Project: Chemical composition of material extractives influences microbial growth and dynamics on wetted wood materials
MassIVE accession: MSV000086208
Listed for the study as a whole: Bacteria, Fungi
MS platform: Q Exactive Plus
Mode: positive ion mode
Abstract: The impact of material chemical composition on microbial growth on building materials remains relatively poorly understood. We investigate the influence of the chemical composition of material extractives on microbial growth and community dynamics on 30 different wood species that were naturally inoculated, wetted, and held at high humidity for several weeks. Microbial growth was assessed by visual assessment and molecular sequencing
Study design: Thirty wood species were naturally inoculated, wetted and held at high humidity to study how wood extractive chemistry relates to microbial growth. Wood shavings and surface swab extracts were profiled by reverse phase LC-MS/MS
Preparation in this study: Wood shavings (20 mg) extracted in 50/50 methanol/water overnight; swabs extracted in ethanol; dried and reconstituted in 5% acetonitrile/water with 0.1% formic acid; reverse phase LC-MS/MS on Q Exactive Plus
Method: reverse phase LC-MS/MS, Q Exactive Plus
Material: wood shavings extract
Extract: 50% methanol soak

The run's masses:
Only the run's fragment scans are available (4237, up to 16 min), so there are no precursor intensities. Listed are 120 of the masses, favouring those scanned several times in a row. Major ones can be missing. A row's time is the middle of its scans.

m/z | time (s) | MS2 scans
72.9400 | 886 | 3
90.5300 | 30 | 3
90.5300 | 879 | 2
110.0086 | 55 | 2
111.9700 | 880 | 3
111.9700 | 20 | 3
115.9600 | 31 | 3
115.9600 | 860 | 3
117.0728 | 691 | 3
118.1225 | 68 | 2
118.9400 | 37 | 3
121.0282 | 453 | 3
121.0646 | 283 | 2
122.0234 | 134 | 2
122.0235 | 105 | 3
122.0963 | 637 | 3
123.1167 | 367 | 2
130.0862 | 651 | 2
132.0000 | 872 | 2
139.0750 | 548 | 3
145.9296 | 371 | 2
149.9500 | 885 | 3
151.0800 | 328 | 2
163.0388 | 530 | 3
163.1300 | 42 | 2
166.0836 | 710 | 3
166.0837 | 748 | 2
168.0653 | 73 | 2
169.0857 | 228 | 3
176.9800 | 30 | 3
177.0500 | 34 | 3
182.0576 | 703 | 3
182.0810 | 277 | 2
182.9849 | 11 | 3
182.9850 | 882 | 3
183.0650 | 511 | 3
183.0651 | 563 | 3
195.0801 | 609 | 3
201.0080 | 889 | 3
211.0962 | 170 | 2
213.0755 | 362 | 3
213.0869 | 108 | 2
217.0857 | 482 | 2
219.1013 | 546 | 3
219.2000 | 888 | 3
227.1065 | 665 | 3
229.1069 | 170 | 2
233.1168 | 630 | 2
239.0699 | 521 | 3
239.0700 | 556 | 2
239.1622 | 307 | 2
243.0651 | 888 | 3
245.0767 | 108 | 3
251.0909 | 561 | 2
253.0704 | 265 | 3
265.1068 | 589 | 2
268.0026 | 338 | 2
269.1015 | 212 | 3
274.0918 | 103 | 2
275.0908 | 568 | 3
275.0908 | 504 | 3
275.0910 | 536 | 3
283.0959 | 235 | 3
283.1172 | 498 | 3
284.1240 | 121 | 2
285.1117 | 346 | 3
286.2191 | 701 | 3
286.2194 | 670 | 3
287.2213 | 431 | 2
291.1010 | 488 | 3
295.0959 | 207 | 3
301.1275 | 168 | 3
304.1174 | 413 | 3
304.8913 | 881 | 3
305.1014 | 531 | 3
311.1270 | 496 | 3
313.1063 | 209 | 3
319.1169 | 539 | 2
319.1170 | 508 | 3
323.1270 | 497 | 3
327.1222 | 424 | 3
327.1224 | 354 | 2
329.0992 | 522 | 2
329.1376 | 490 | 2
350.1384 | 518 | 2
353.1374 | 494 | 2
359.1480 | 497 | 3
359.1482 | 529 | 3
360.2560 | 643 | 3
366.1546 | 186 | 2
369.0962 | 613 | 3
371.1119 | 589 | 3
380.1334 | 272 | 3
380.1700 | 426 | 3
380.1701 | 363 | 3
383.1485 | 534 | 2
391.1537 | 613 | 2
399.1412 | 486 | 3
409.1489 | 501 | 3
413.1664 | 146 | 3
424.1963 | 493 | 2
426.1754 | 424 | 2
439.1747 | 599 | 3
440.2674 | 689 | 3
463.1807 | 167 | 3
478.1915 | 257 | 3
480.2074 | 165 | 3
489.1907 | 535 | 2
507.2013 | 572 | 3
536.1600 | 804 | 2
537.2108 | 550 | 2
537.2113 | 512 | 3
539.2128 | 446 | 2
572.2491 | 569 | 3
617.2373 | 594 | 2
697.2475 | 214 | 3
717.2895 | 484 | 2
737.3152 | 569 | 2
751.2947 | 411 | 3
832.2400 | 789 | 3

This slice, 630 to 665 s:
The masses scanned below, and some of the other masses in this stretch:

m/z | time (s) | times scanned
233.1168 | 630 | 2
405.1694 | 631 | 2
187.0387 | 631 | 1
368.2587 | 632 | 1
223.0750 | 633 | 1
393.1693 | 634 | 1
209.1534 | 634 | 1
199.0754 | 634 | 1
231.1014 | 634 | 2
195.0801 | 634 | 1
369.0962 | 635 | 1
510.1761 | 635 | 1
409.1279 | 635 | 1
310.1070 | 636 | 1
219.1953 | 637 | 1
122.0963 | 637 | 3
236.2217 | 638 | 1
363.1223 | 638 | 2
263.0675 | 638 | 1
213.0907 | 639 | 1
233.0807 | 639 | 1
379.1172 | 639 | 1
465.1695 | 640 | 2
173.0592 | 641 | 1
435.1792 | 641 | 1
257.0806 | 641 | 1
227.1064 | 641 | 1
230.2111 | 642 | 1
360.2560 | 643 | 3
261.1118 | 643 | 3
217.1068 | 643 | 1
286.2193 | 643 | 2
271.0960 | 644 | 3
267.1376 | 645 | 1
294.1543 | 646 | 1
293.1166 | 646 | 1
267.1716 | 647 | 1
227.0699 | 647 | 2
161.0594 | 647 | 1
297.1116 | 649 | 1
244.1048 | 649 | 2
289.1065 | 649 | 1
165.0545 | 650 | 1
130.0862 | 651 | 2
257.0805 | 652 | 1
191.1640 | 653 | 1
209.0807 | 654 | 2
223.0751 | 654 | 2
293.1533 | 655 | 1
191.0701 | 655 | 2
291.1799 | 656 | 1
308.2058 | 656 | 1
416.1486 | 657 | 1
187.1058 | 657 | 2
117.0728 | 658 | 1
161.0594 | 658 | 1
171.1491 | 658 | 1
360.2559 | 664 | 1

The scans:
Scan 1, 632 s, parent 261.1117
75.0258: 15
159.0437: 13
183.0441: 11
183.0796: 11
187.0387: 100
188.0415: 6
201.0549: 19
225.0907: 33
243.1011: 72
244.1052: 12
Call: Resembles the [M+H]+ spectrum of Lapachol (CC(C)=CCC1=C(O)C(=O)c2ccccc2C1=O, m/z 243.1016); the precursor differs by +H2O. 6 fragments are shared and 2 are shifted. That gives C15H17O4+. Treat the relationship as a lead only.
Peak assignments:
  159.0437 C10H7O2+
  183.0441 C12H7O2+
  187.0387 C11H7O3+ (C4H10O lost)
  201.0549 C12H9O3+ (C3H8O lost)
  225.0907 C15H13O2+ (2 H2O lost)
  243.1011 C15H15O3+ (H2O lost)

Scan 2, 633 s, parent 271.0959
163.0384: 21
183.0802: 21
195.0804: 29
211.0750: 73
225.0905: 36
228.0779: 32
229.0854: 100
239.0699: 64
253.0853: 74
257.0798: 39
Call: The ion is C16H15O4+. Estimated probability 1.00.
Peak assignments:
  163.0384 C9H7O3+
  183.0802 C13H11O+ (C3H4O3 lost)
  195.0804 C14H11O+ (C2H4O3 lost)
  211.0750 C14H11O2+ (C2H4O2 lost)
  225.0905 C15H13O2+ (CH2O2 lost)
  229.0854 C14H13O3+ (C2H2O lost)
  239.0699 C15H11O3+ (CH4O lost)
  253.0853 C16H13O3+ (H2O lost)
  257.0798 C15H13O4+ (CH2 lost)

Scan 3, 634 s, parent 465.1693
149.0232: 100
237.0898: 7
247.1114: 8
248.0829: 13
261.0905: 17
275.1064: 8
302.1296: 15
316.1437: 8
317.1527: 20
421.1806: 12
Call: Probably not a sample metabolite as such: calcium adduct ion, CaC18H35NO8S+. Estimated probability 0.63.

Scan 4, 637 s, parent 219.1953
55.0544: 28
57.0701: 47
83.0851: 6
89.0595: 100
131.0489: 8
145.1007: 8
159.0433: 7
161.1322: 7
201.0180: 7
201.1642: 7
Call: Ion C12H27O3+, likely [M+H]+ of C12H26O3; structure open. Estimated probability 0.96.
Peak assignments:
  55.0544 C4H7+
  57.0701 C4H9+
  83.0851 C6H11+

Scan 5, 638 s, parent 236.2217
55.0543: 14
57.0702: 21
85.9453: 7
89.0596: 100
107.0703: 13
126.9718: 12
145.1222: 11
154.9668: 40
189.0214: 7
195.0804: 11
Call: Appears at about the same time as scan 4, and together they fit one molecule, C12H26O3, as [M+H]+ there and [M+NH4]+ here. That would make the ion C12H30NO3+.
Structure candidates for C12H26O3 [M+NH4]+, most likely first:
  1-[2-(2-butoxyethoxy)ethoxy]butane, CCCCOCCOCCOCCCC (0.57)
  something else (0.43)
Peak assignments:
  55.0543 C4H7+
  57.0702 C4H9+
  107.0703 C4H11O3+

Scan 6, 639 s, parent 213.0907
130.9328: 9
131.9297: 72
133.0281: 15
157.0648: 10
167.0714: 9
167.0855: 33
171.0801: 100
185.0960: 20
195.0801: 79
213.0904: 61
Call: The ion is C14H13O2+. Estimated probability 1.00.
Peak assignments:
  133.0281 C8H5O2+ (C6H8 lost)
  157.0648 C11H9O+ (C3H4O lost)
  167.0855 C13H11+ (CH2O2 lost)
  171.0801 C12H11O+ (C2H2O lost)
  185.0960 C13H13O+ (CO lost)
  195.0801 C14H11O+ (H2O lost)
  213.0904 C14H13O2+ (precursor)

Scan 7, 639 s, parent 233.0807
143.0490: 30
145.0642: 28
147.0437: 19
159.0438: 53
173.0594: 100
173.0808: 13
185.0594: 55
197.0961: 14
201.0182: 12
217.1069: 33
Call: Tentative composition C13H13O4+. Estimated probability 0.85.
Peak assignments:
  143.0490 C10H7O+ (C3H6O3 lost)
  145.0642 C10H9O+ (C3H4O3 lost)
  147.0437 C9H7O2+ (C4H6O2 lost)
  159.0438 C10H7O2+ (C3H6O2 lost)
  173.0594 C11H9O2+ (C2H4O2 lost)
  185.0594 C12H9O2+ (CH4O2 lost)

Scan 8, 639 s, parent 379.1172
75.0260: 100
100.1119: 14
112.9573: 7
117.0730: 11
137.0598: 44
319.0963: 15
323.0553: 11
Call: Tentative composition C20H20NaO6+. This ion alone may not settle the call. Some main peaks are unassigned, so the spectrum may be mixed.

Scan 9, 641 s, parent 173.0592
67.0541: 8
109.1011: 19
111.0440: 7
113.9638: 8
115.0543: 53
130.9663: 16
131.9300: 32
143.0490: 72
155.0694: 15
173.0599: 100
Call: Tentative composition C11H9O2+. Estimated probability 0.69.
Peak assignments:
  115.0543 C9H7+ (C2H2O2 lost)
  143.0490 C10H7O+ (CH2O lost)
  173.0599 C11H9O2+ (precursor)

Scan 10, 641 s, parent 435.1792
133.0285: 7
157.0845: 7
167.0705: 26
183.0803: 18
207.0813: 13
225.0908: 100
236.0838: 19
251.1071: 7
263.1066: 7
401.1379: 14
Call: Tentative composition C26H27O6+. Estimated probability 0.55.
Peak assignments:
  133.0285 C8H5O2+
  157.0845 C8H13O3+
  167.0705 C9H11O3+
  183.0803 C13H11O+
  207.0813 C15H11O+
  225.0908 C15H13O2+
  251.1071 C17H15O2+
  263.1066 C18H15O2+
  401.1379 C25H21O5+

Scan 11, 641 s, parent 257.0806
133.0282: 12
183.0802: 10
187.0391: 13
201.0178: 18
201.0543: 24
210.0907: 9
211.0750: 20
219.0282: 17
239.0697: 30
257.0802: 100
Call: The ion is C15H13O4+. Estimated probability 1.00.
Peak assignments:
  133.0282 C8H5O2+
  183.0802 C13H11O+ (C2H2O3 lost)
  187.0391 C11H7O3+ (C4H6O lost)
  201.0543 C12H9O3+ (C3H4O lost)
  211.0750 C14H11O2+ (CH2O2 lost)
  239.0697 C15H11O3+ (H2O lost)
  257.0802 C15H13O4+ (precursor)

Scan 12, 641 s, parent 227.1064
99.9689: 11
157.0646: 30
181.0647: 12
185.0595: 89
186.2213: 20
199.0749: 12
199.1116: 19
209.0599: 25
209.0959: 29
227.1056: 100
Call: Ion C15H15O2+, likely [M+H]+ of C15H14O2; structure open. Estimated probability 0.92.
Structure candidates for C15H14O2 [M+H]+, most likely first:
  Deoxylapachol, CC(C)=CCC1=CC(=O)c2ccccc2C1=O (0.35)
  2-(2-methylbut-3-en-2-yl)naphthalene-1,4-dione, C=CC(C)(C)C1=CC(=O)c2ccccc2C1=O (0.15)
  something else (0.50)
Peak assignments:
  157.0646 C11H9O+ (C4H6O lost)
  181.0647 C13H9O+ (C2H6O lost)
  185.0595 C12H9O2+ (C3H6 lost)
  199.0749 C13H11O2+ (C2H4 lost)
  199.1116 C14H15O+ (CO lost)
  209.0959 C15H13O+ (H2O lost)
  227.1056 C15H15O2+ (precursor)

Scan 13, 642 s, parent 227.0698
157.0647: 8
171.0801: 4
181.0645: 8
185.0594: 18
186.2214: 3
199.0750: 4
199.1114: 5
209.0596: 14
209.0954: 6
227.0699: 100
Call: Ion C14H11O3+, likely [M+H]+ of C14H10O3; structure open. Estimated probability 0.92.
Structure candidates for C14H10O3 [M+H]+, most likely first:
  Dithranol, O=C1c2c(O)cccc2Cc2cccc(O)c21 (0.46)
  4-methyl-2H-benzo[g]chromene-5,10-dione, CC1=CCOC2=C1C(=O)c1ccccc1C2=O (0.04)
  something else (0.50)
Peak assignments:
  157.0647 C11H9O+ (C3H2O2 lost)
  171.0801 C12H11O+ (C2O2 lost)
  181.0645 C13H9O+ (CH2O2 lost)
  185.0594 C12H9O2+ (C2H2O lost)
  199.0750 C13H11O2+ (CO lost)
  209.0596 C14H9O2+ (H2O lost)
  227.0699 C14H11O3+ (precursor)

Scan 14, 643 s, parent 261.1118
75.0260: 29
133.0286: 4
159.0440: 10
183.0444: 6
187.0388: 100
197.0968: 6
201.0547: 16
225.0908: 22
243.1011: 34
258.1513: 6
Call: The ion is C15H17O4+. Estimated probability 1.00.
Peak assignments:
  133.0286 C8H5O2+
  159.0440 C10H7O2+
  183.0444 C12H7O2+
  187.0388 C11H7O3+ (C4H10O lost)
  197.0968 C14H13O+ (CH2O2 + H2O lost)
  201.0547 C12H9O3+ (C3H8O lost)
  225.0908 C15H13O2+ (2 H2O lost)
  243.1011 C15H15O3+ (H2O lost)

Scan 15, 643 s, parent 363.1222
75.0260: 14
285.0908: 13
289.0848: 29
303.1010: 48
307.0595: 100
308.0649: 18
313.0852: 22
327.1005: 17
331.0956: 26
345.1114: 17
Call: The ion is C22H19O5+. Estimated probability 0.93.
Peak assignments:
  285.0908 C20H13O2+ (C2H6O3 lost)
  289.0848 C19H13O3+ (C3H6O2 lost)
  303.1010 C20H15O3+ (C2H4O2 lost)
  307.0595 C18H11O5+ (C4H8 lost)
  313.0852 C21H13O3+
  327.1005 C22H15O3+ (2 H2O lost)
  331.0956 C21H15O4+ (CH4O lost)
  345.1114 C22H17O4+ (H2O lost)

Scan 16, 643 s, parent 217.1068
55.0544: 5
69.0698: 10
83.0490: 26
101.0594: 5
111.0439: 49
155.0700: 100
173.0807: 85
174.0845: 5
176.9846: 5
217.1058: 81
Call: The ion is C10H17O5+. Estimated probability 0.99.
Peak assignments:
  55.0544 C4H7+
  69.0698 C5H9+
  83.0490 C5H7O+
  101.0594 C5H9O2+
  111.0439 C6H7O2+
  155.0700 C8H11O3+ (C2H6O2 lost)
  173.0807 C8H13O4+ (C2H4O lost)
  217.1058 C10H17O5+ (precursor)

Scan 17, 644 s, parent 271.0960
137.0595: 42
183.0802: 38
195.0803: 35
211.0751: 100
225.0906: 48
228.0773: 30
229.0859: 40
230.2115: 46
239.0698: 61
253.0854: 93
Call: The ion is C16H15O4+. Estimated probability 1.00.
Peak assignments:
  137.0595 C8H9O2+
  183.0802 C13H11O+ (C3H4O3 lost)
  195.0803 C14H11O+ (C2H4O3 lost)
  211.0751 C14H11O2+ (C2H4O2 lost)
  225.0906 C15H13O2+ (CH2O2 lost)
  229.0859 C14H13O3+ (C2H2O lost)
  239.0698 C15H11O3+ (CH4O lost)
  253.0854 C16H13O3+ (H2O lost)

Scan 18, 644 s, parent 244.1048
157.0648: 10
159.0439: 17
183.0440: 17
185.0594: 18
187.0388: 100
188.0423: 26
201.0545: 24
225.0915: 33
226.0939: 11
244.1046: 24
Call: Probably not a sample metabolite as such: calcium adduct ion, CaC10H22NOS+. Estimated probability 0.68.

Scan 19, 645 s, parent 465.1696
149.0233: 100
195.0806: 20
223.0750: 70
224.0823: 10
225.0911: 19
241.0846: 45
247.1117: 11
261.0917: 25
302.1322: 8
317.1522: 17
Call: The ion is C30H25O5+. Estimated probability 0.95.
Peak assignments:
  149.0233 C8H5O3+
  195.0806 C14H11O+
  223.0750 C15H11O2+
  225.0911 C15H13O2+
  241.0846 C15H13O3+
  247.1117 C18H15O+
  261.0917 C18H13O2+
  317.1522 C22H21O2+

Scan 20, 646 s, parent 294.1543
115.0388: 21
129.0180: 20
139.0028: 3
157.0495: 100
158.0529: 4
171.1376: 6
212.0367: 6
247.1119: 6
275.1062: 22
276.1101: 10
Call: Likely Triethyl citrate, CCOC(=O)CC(O)(CC(=O)OCC)C(=O)OCC (C12H20O7, [M+NH4]+). Estimated probability 0.85.
Structure candidates for C12H20O7 [M+NH4]+, most likely first:
  Triethyl citrate, CCOC(=O)CC(O)(CC(=O)OCC)C(=O)OCC (0.85)
  something else (0.15)
Peak assignments:
  115.0388 C5H7O3+
  129.0180 C5H5O4+
  157.0495 C7H9O4+
  171.1376 C10H19O2+

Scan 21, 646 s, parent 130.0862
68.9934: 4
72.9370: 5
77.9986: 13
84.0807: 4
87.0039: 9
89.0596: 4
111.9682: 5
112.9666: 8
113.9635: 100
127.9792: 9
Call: The ion is C6H12NO2+. Some main peaks are unassigned, so the spectrum may be mixed.

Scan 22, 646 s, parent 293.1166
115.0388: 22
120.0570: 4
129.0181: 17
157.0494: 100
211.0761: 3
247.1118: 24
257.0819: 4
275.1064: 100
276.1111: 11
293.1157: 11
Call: Ion C19H17O3+, likely [M+H]+ of C19H16O3; structure open. Estimated probability 0.76.
Peak assignments:
  115.0388 C5H7O3+
  247.1118 C18H15O+ (CH2O2 lost)
  275.1064 C19H15O2+ (H2O lost)
  293.1157 C19H17O3+ (precursor)

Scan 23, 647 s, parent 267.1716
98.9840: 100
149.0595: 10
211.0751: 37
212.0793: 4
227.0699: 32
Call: Tentative composition C12H28O4P+. Estimated probability 0.78.
Peak assignments:
  98.9840 H4O4P+

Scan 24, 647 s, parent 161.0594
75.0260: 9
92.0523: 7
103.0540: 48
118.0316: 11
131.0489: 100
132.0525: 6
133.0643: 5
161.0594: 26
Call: The ion is C10H9O2+. Estimated probability 1.00.
Peak assignments:
  103.0540 C8H7+ (C2H2O2 lost)
  131.0489 C9H7O+ (CH2O lost)
  133.0643 C9H9O+ (CO lost)
  161.0594 C10H9O2+ (precursor)

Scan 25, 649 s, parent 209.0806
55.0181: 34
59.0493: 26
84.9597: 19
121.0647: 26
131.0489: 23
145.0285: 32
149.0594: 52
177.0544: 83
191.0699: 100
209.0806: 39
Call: Tentative: Sinapaldehyde (C11H12O4, [M+H]+), COc1cc(C=CC=O)cc(OC)c1O, or a close isomer.
Peak assignments:
  55.0181 C3H3O+
  121.0647 C8H9O+ (C3H4O3 lost)
  131.0489 C9H7O+ (C2H6O3 lost)
  145.0285 C9H5O2+
  149.0594 C9H9O2+ (C2H4O2 lost)
  177.0544 C10H9O3+ (CH4O lost)
  191.0699 C11H11O3+ (H2O lost)
  209.0806 C11H13O4+ (precursor)

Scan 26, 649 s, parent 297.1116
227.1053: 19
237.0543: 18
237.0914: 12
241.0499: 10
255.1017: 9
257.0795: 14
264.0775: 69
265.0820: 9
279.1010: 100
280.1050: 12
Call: Ion C18H17O4+, likely [M+H]+ of C18H16O4; structure open. Estimated probability 0.98.
Structure candidates for C18H16O4 [M+H]+, most likely first:
  Cc1coc2c1C(=O)C(=O)c1c-2ccc2c1CCCC2(C)O (0.42)
  5-hydroxy-2,2-dimethyl-7-phenylchromene-6-carboxylic acid, CC1(C)C=Cc2c(cc(-c3ccccc3)c(C(=O)O)c2O)O1 (0.04)
  something else (0.54)
Peak assignments:
  227.1053 C15H15O2+ (C3H2O2 lost)
  237.0543 C15H9O3+ (C3H8O lost)
  237.0914 C16H13O2+ (C2H4O2 lost)
  241.0499 C14H9O4+ (C4H8 lost)
  255.1017 C16H15O3+ (C2H2O lost)
  257.0795 C15H13O4+ (C3H4 lost)
  279.1010 C18H15O3+ (H2O lost)

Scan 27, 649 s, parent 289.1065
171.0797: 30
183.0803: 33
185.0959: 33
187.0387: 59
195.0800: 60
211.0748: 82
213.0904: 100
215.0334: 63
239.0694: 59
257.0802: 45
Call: Ion C16H17O5+, likely [M+H]+ of C16H16O5; structure open. Estimated probability 0.87.
Peak assignments:
  171.0797 C12H11O+
  183.0803 C13H11O+
  185.0959 C13H13O+
  187.0387 C11H7O3+
  195.0800 C14H11O+ (C2H6O4 lost)
  211.0748 C14H11O2+ (C2H6O3 lost)
  213.0904 C14H13O2+ (C2H4O3 lost)
  215.0334 C12H7O4+ (C4H10O lost)
  239.0694 C15H11O3+
  257.0802 C15H13O4+ (CH4O lost)

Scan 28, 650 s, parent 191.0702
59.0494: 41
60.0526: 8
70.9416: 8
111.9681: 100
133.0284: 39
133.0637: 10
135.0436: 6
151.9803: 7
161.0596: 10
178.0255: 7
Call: Tentative composition C11H11O3+. Some main peaks are unassigned, so the spectrum may be mixed.

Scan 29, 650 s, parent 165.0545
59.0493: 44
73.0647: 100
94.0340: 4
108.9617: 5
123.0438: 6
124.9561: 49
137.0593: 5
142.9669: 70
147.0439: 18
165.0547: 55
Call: Tentative composition C9H9O3+.

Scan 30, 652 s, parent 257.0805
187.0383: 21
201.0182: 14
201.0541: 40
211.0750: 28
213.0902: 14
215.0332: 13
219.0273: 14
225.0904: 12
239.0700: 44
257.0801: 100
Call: The ion is C15H13O4+. Estimated probability 1.00.
Peak assignments:
  187.0383 C11H7O3+ (C4H6O lost)
  201.0541 C12H9O3+ (C3H4O lost)
  211.0750 C14H11O2+ (CH2O2 lost)
  213.0902 C14H13O2+ (CO2 lost)
  215.0332 C12H7O4+ (C3H6 lost)
  239.0700 C15H11O3+ (H2O lost)
  257.0801 C15H13O4+ (precursor)

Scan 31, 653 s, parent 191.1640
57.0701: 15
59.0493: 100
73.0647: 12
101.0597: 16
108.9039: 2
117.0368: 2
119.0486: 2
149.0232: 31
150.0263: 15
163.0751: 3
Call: Ion C10H23O3+, likely [M+H]+ of C10H22O3; structure open. Estimated probability 0.97.
Structure candidates for C10H22O3 [M+H]+, most likely first:
  1-(1-butoxypropan-2-yloxy)propan-2-ol, CCCCOCC(C)OCC(C)O (0.17)
  3-(3-butoxypropoxy)propan-1-ol, CCCCOCCCOCCCO (in silico) (0.03)
  something else (0.80)
Peak assignments:
  57.0701 C4H9+
  59.0493 C3H7O+
  73.0647 C4H9O+
  101.0597 C5H9O2+

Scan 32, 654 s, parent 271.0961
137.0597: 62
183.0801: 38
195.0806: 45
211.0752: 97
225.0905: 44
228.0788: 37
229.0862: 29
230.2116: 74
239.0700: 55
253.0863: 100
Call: The ion is C16H15O4+. Estimated probability 0.97.
Peak assignments:
  137.0597 C8H9O2+
  183.0801 C13H11O+ (C3H4O3 lost)
  195.0806 C14H11O+ (C2H4O3 lost)
  211.0752 C14H11O2+ (C2H4O2 lost)
  225.0905 C15H13O2+ (CH2O2 lost)
  229.0862 C14H13O3+ (C2H2O lost)
  239.0700 C15H11O3+ (CH4O lost)
  253.0863 C16H13O3+ (H2O lost)

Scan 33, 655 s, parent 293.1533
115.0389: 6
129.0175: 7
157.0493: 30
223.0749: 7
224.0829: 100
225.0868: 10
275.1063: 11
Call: Small ions: 115.0389 C5H7O3+. Candidate ion formulas, none certain: C12H25N2O4S+ 0.15.

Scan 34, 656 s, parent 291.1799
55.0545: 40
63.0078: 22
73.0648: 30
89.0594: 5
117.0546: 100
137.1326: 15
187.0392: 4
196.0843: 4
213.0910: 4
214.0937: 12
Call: Ion C14H27O6+, likely [M+H]+ of C14H26O6; structure open. Estimated probability 0.92.
Structure candidates for C14H26O6 [M+H]+, most likely first:
  CC(OC(=O)OC(C)(C)C)C(C)OC(=O)OC(C)(C)C (0.08)
  CC(C)COC(=O)OC(C)C(C)OC(=O)OCC(C)C (0.04)
  butan-2-yl 3-butan-2-yloxycarbonyloxybutan-2-yl carbonate, CCC(C)OC(=O)OC(C)C(C)OC(=O)OC(C)CC (0.04)
  something else (0.84)
Peak assignments:
  55.0545 C4H7+
  63.0078 CH3O3+
  73.0648 C4H9O+
  89.0594 C4H9O2+
  117.0546 C5H9O3+
  137.1326 C10H17+

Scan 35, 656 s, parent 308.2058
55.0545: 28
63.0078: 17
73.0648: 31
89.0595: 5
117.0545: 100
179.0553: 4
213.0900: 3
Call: Elutes with scan 34, and together they fit one molecule, C14H26O6, as [M+H]+ there and [M+NH4]+ here. That would make the ion C14H30NO6+.
Structure candidates for C14H26O6 [M+NH4]+, most likely first:
  CC(OC(=O)OC(C)(C)C)C(C)OC(=O)OC(C)(C)C (0.11)
  CC(C)(C)OC(=O)OCCCCOC(=O)OC(C)(C)C (in silico) (0.08)
  butan-2-yl 3-butan-2-yloxycarbonyloxybutan-2-yl carbonate, CCC(C)OC(=O)OC(C)C(C)OC(=O)OC(C)CC (0.04)
  something else (0.77)
Peak assignments:
  55.0545 C4H7+
  63.0078 CH3O3+
  73.0648 C4H9O+
  89.0595 C4H9O2+
  117.0545 C5H9O3+
  179.0553 C6H11O6+

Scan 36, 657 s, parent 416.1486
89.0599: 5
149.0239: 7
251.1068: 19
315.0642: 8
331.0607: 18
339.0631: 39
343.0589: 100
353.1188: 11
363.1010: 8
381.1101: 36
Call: Tentative composition C25H22NO5+. Estimated probability 0.71.
Peak assignments:
  149.0239 C8H5O3+
  251.1068 C17H15O2+
  315.0642 C20H11O4+
  331.0607 C20H11O5+ (C5H11N lost)
  343.0589 C21H11O5+ (C4H11N lost)
  353.1188 C24H17O3+ (CH5NO2 lost)
  363.1010 C25H15O3+ (2 H2O + NH3 lost)
  381.1101 C25H17O4+ (H2O + NH3 lost)

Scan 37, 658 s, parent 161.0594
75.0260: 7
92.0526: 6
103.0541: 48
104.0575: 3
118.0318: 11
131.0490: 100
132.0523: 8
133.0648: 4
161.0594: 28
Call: The ion is C10H9O2+. Estimated probability 1.00.
Peak assignments:
  103.0541 C8H7+ (C2H2O2 lost)
  131.0490 C9H7O+ (CH2O lost)
  161.0594 C10H9O2+ (precursor)

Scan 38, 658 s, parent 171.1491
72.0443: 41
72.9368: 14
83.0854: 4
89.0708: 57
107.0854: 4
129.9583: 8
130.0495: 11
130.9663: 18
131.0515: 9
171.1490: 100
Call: Tentatively 3-Cyclohexyl-1,1-dimethylurea, CN(C)C(=O)NC1CCCCC1 (C9H18N2O, [M+H]+). Estimated probability 0.51.
Structure candidates for C9H18N2O [M+H]+, most likely first:
  3-Cyclohexyl-1,1-dimethylurea, CN(C)C(=O)NC1CCCCC1 (0.51)
  something else (0.49)
Peak assignments:
  72.0443 C3H6NO+ (C6H13N lost)
  83.0854 C6H11+ (C3H8N2O lost)
  89.0708 C3H9N2O+ (C6H10 lost)
  107.0854 C8H11+
  171.1490 C9H19N2O+ (precursor)

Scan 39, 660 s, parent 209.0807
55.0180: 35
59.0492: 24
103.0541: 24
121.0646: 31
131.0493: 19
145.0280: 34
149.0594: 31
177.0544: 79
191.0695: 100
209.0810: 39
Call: [M+H]+ of C11H12O4. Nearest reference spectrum Sinapaldehyde, COc1cc(C=CC=O)cc(OC)c1O; the fit is partial, so an isomer is as likely.
Peak assignments:
  55.0180 C3H3O+
  103.0541 C8H7+
  121.0646 C8H9O+ (C3H4O3 lost)
  131.0493 C9H7O+ (C2H6O3 lost)
  145.0280 C9H5O2+
  149.0594 C9H9O2+ (C2H4O2 lost)
  177.0544 C10H9O3+ (CH4O lost)
  191.0695 C11H11O3+ (H2O lost)
  209.0810 C11H13O4+ (precursor)

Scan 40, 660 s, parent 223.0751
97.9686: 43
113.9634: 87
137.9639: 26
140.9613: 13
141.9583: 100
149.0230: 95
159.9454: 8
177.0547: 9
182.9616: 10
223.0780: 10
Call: Ion C15H11O2+, likely [M+H]+ of C15H10O2; structure open. Some main peaks are unassigned, so the spectrum may be mixed.

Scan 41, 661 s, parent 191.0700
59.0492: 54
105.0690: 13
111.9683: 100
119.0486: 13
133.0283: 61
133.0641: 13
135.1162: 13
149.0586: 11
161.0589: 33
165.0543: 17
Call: Tentative composition C11H11O3+. Estimated probability 0.81.
Peak assignments:
  59.0492 C3H7O+
  105.0690 C8H9+ (C3H2O3 lost)
  119.0486 C8H7O+ (C3H4O2 lost)
  133.0283 C8H5O2+ (C3H6O lost)
  133.0641 C9H9O+ (C2H2O2 lost)
  149.0586 C9H9O2+ (C2H2O lost)
  161.0589 C10H9O2+ (CH2O lost)
  165.0543 C9H9O3+ (C2H2 lost)

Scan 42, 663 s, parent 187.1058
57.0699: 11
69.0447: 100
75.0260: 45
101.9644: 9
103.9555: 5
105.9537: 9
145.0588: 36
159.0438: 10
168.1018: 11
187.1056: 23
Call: Tentative composition C8H15N2O3+. The call may need more than this one scan. Estimated probability 0.64.
Peak assignments:
  57.0699 C4H9+
  69.0447 C3H5N2+
  187.1056 C8H15N2O3+ (precursor)

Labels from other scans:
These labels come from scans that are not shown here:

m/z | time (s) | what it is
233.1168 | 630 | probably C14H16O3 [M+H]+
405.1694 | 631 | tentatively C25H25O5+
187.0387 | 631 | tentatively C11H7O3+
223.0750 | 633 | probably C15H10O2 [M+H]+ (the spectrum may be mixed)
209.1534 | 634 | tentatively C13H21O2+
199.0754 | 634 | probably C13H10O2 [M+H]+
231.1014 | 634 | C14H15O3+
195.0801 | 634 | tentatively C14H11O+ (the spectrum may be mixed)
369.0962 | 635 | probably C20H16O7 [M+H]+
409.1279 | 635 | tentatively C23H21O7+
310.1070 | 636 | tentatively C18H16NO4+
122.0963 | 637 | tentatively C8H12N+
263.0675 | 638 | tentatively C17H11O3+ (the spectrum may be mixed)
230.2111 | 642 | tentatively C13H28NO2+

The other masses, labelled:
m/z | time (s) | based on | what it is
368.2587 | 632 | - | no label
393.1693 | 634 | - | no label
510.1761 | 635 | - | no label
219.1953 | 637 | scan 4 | probably C12H26O3 [M+H]+
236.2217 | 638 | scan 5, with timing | probably [M+NH4]+ of the molecule that gives 219.1953 (C12H26O3)
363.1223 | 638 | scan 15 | C22H19O5+
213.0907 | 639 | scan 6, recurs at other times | C14H13O2+ (perhaps background, or a peak's tail)
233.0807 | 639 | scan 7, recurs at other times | tentatively C13H13O4+ (perhaps background, or a peak's tail)
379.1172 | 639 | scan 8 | tentatively C20H20NaO6+ (the spectrum may be mixed)
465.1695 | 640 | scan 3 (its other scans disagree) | probably a calcium adduct ion
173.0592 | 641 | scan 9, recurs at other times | tentatively C11H9O2+ (perhaps background, or a peak's tail)
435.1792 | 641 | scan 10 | tentatively C26H27O6+
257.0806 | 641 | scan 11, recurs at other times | C15H13O4+ (perhaps background, or a peak's tail)
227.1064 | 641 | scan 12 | probably C15H14O2 [M+H]+
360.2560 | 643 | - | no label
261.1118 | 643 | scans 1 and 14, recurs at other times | C15H17O4+ (perhaps background, or a peak's tail)
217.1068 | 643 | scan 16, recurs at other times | C10H17O5+ (perhaps background, or a peak's tail)
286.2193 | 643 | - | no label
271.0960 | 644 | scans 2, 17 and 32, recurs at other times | C16H15O4+ (perhaps background, or a peak's tail)
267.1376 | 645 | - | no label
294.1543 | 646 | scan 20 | likely Triethyl citrate, C12H20O7 [M+NH4]+, usually a lab contaminant
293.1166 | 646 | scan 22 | probably C19H16O3 [M+H]+
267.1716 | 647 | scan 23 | tentatively C12H28O4P+
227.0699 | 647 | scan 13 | probably C14H10O3 [M+H]+
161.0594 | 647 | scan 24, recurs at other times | C10H9O2+ (perhaps background, or a peak's tail)
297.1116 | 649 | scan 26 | probably C18H16O4 [M+H]+
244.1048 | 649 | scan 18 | probably a calcium adduct ion
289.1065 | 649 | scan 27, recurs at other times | probably C16H16O5 [M+H]+ (perhaps background, or a peak's tail)
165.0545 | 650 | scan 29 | tentatively C9H9O3+
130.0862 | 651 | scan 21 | probably C6H12NO2+ (the spectrum may be mixed)
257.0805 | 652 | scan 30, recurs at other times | C15H13O4+ (perhaps background, or a peak's tail)
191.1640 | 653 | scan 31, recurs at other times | probably C10H22O3 [M+H]+ (perhaps background, or a peak's tail)
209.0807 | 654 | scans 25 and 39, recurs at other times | tentatively Sinapaldehyde or an isomer, C11H12O4 [M+H]+ (perhaps background, or a peak's tail)
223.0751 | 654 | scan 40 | probably C15H10O2 [M+H]+ (the spectrum may be mixed)
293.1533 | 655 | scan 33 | no label
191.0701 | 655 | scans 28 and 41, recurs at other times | tentatively C11H11O3+ (the spectrum may be mixed) (perhaps background, or a peak's tail)
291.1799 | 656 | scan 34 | probably C14H26O6 [M+H]+
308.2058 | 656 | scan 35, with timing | probably [M+NH4]+ of the molecule that gives 291.1799 (C14H26O6)
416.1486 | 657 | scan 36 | tentatively C25H22NO5+
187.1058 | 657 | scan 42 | tentatively C8H15N2O3+
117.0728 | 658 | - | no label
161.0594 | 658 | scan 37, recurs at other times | C10H9O2+ (perhaps background, or a peak's tail)
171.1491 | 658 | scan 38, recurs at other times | tentatively 3-Cyclohexyl-1,1-dimethylurea, C9H18N2O [M+H]+ (perhaps background, or a peak's tail)
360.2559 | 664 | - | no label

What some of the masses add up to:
- At 637 s, 2 masses probably come from one molecule, C12H26O3: 219.1953 [M+H]+ and 236.2217 [M+NH4]+.
- At 656 s, 2 masses probably come from one molecule, C14H26O6: 291.1799 [M+H]+ and 308.2058 [M+NH4]+.